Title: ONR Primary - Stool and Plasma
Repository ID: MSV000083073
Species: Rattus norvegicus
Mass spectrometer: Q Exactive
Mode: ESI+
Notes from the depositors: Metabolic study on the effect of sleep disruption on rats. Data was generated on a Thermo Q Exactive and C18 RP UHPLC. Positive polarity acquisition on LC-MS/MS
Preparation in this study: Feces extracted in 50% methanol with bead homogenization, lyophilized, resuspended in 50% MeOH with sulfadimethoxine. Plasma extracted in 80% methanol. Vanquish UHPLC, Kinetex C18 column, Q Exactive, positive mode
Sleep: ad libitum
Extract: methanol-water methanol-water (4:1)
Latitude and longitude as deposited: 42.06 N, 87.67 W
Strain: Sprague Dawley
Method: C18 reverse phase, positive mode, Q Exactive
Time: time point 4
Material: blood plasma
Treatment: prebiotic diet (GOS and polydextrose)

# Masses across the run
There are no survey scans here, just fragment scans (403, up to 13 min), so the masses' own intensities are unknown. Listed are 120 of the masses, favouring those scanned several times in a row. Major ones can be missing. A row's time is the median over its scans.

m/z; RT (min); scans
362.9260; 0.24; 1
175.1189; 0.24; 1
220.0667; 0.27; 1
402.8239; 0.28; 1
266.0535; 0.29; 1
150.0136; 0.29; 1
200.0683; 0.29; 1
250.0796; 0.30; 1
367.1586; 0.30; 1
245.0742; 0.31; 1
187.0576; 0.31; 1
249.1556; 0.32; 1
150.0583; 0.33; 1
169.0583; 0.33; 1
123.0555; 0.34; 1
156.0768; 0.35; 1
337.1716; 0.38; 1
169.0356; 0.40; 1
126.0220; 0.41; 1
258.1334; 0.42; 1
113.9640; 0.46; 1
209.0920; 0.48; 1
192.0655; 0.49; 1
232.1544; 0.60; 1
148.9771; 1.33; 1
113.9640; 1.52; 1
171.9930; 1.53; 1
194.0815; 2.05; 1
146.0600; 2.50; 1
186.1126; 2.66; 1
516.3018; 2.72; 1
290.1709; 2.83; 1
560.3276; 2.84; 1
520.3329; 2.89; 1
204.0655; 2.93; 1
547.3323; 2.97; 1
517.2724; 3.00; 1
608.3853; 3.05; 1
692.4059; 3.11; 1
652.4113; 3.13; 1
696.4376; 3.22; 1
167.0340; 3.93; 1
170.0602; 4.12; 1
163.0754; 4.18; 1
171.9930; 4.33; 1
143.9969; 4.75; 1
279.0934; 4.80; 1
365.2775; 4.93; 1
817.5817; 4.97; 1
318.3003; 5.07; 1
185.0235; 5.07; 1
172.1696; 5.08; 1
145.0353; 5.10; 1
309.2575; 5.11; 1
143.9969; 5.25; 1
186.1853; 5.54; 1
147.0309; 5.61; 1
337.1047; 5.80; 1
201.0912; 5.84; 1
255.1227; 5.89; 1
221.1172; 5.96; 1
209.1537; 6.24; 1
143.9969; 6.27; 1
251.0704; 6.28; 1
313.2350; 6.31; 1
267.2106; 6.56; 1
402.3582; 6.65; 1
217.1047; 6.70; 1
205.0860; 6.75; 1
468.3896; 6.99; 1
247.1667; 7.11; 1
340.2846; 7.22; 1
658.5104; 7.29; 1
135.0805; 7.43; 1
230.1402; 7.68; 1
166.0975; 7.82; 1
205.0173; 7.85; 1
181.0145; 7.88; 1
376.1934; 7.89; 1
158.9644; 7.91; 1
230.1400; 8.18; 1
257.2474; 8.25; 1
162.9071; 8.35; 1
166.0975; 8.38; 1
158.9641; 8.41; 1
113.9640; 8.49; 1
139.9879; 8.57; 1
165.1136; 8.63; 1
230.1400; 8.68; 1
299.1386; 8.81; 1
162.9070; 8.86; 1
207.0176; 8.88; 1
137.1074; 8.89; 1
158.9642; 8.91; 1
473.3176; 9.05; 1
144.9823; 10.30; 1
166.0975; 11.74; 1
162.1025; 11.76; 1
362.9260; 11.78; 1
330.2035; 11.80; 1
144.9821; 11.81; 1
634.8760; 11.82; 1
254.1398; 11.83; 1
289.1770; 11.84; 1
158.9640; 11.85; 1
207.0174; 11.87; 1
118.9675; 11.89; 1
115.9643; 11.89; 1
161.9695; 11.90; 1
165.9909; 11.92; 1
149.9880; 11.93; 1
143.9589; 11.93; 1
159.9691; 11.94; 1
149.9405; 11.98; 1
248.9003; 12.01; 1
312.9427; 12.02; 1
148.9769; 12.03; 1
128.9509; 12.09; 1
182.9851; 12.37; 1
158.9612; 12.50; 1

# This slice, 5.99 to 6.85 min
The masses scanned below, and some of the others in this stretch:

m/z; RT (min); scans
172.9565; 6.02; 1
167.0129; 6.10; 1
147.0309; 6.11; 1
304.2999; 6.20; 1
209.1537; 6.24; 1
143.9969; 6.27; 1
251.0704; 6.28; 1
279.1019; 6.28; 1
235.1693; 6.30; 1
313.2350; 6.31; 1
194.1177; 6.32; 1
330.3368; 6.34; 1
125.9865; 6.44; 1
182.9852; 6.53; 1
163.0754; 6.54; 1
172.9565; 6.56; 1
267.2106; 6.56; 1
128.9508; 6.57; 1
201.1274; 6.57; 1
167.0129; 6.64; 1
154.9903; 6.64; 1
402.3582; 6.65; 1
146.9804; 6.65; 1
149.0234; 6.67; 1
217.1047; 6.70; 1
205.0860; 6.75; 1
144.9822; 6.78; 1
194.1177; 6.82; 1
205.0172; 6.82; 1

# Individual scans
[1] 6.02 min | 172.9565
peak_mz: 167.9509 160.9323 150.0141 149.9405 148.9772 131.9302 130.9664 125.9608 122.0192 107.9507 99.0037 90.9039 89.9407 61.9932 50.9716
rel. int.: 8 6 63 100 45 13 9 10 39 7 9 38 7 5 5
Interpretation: Reads as inorganic or metal-containing ion.

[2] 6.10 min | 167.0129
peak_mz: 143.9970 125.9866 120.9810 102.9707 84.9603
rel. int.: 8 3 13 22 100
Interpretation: Reads as inorganic or metal-containing ion.

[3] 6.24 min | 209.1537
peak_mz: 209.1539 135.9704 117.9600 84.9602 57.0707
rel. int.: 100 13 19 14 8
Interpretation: The ion is C13H21O2+. A better scan would help confirm this.

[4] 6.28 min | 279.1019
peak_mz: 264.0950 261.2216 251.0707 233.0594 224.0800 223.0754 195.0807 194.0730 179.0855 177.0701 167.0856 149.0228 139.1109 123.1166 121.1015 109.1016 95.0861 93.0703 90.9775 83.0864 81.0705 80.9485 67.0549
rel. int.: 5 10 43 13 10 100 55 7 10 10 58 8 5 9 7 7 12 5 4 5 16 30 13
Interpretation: Likely formula C18H14O3 ([M+H]+, ion C18H15O3+).
Structure candidates, most likely first:
- 49% 2-ethoxy-3-phenylnaphthalene-1,4-dione, CCOC1=C(c2ccccc2)C(=O)c2ccccc2C1=O as [M+H]+
- 7% 2-ethoxy-6-phenylnaphthalene-1,4-dione, CCOC1=CC(=O)c2cc(-c3ccccc3)ccc2C1=O as [M+H]+
- 4% ethyl 2-[3-(2-hydroxyphenyl)prop-2-enoyl]benzoate, CCOC(=O)c1ccccc1C(=O)C=Cc1ccccc1O as [M+H-H2O]+
- 3% CCOC1=C(c2ccccc2)C(=O)C(=O)c2ccccc21 as [M+H]+ (in silico)
- 37% other
Fragment ions:
- 67.0549 C5H7+
- 81.0705 C6H9+ (C12H6O3 lost)
- 93.0703 C7H9+ (C11H6O3 lost)
- 149.0228 C8H5O3+ (C10H10 lost)
- 167.0856 C13H11+ (C5H4O3 lost)
- 177.0701 C14H9+ (C4H6O3 lost)
- 179.0855 C14H11+ (C4H4O3 lost)
- 195.0807 C14H11O+ (C4H4O2 lost)
- 223.0754 C15H11O2+ (C3H4O lost)
- 233.0594 C16H9O2+ (C2H6O lost)
- 251.0707 C16H11O3+ (C2H4 lost)

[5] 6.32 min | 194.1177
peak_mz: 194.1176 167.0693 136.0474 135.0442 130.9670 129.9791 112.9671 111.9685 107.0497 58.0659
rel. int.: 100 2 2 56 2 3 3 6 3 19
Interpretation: The ion is C11H16NO2+. A better scan would help confirm this.
Structure candidates for C11H16NO2 [M]+, most likely first:
- 47% (4-carboxyphenyl)methyl-trimethylazanium, C[N+](C)(C)Cc1ccc(C(=O)O)cc1
- 53% other
Fragment ions:
- 58.0659 C3H8N+ (C8H8O2 lost)
- 107.0497 C7H7O+ (C4H9NO lost)
- 135.0442 C8H7O2+ (C3H9N lost)
- 194.1176 precursor

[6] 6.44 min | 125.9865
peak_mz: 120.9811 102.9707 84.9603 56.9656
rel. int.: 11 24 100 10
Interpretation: Probably not a sample metabolite as such: calcium adduct ion, CaC3H4NO2+.

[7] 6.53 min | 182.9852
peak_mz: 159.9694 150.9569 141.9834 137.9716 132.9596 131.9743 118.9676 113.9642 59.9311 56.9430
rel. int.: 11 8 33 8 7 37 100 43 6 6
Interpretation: Reads as inorganic or metal-containing ion.

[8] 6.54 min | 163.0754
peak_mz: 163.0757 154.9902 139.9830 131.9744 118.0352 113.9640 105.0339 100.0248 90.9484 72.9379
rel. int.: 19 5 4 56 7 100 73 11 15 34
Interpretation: The ion is C10H11O2+. Much of the strong signal is not assigned to this ion.

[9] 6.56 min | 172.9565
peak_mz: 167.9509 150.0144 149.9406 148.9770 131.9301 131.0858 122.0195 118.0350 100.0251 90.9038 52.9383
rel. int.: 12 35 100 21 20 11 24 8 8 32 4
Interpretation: Reads as inorganic or metal-containing ion.

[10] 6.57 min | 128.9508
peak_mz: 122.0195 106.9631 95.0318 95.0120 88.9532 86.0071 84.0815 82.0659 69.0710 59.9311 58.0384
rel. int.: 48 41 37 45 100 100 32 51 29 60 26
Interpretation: Reads as inorganic or metal-containing ion. A better scan would help confirm this.

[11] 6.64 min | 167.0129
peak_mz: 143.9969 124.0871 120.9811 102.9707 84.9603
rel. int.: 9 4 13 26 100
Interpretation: Reads as inorganic or metal-containing ion.

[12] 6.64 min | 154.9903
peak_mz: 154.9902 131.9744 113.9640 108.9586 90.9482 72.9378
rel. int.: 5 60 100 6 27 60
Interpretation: Reads as inorganic or metal-containing ion.

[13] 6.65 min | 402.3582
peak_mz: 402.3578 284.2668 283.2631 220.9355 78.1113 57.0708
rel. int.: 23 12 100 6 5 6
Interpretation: Best ion formula, uncertain: C23H48NO4+. A better scan would help confirm this.
Fragment ions:
- 57.0708 C4H9+
- 283.2631 C18H35O2+ (C5H13NO2 lost)
- 402.3578 precursor

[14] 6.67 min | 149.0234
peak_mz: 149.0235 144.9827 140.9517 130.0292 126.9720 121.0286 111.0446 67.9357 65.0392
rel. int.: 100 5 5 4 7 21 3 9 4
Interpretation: The ion is C8H5O3+. A better scan would help confirm this.

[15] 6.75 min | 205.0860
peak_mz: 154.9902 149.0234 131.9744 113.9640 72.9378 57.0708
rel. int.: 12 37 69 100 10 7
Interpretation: The ion is C12H13O3+. A better scan would help confirm this. Much of the strong signal is not assigned to this ion.

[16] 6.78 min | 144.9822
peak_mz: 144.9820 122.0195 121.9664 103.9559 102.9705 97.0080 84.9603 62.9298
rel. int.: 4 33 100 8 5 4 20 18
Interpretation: Reads as inorganic or metal-containing ion.

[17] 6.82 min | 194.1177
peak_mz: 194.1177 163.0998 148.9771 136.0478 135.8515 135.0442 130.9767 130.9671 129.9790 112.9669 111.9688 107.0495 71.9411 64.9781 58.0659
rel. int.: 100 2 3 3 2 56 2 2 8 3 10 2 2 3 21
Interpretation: [M]+ of C11H16NO2; best candidate, uncertain: (4-carboxyphenyl)methyl-trimethylazanium, C[N+](C)(C)Cc1ccc(C(=O)O)cc1.
Structure candidates for C11H16NO2 [M]+, most likely first:
- 52% (4-carboxyphenyl)methyl-trimethylazanium, C[N+](C)(C)Cc1ccc(C(=O)O)cc1
- 48% other
Fragment ions:
- 58.0659 C3H8N+ (C8H8O2 lost)
- 135.0442 C8H7O2+ (C3H9N lost)
- 194.1177 precursor

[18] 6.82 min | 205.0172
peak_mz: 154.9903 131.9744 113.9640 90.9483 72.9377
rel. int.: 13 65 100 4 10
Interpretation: Reads as inorganic or metal-containing ion.

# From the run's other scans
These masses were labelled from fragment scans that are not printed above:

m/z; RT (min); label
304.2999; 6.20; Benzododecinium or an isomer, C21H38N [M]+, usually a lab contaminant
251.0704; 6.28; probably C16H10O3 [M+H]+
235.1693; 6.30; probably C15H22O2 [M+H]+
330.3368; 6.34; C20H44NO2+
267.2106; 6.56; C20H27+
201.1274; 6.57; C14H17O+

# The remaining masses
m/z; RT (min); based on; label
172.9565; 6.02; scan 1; probably an inorganic or metal-containing ion
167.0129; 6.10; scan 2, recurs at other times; probably an inorganic or metal-containing ion (perhaps background, or a peak's tail)
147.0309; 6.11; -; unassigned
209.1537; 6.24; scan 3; probably C13H21O2+
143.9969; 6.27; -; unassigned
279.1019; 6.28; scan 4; probably C18H14O3 [M+H]+
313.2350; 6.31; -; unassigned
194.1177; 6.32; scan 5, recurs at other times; probably C11H16NO2+ (perhaps background, or a peak's tail)
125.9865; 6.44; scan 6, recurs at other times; probably a calcium adduct ion (perhaps background, or a peak's tail)
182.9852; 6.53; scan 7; probably an inorganic or metal-containing ion
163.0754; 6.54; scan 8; probably C10H11O2+ (the spectrum may be mixed)
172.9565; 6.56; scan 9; probably an inorganic or metal-containing ion
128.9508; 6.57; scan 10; probably an inorganic or metal-containing ion
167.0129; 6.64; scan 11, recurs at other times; probably an inorganic or metal-containing ion (perhaps background, or a peak's tail)
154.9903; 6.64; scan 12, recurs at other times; probably an inorganic or metal-containing ion (perhaps background, or a peak's tail)
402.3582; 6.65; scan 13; tentatively C23H48NO4+
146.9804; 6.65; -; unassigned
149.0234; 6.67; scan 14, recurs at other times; probably C8H5O3+ (perhaps background, or a peak's tail)
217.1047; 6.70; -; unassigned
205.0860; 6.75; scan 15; probably C12H13O3+ (the spectrum may be mixed)
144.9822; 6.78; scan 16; probably an inorganic or metal-containing ion
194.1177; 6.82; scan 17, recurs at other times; tentatively (4-carboxyphenyl)methyl-trimethylazanium, C11H16NO2 [M]+, usually a lab contaminant (perhaps background, or a peak's tail)
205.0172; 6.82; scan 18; probably an inorganic or metal-containing ion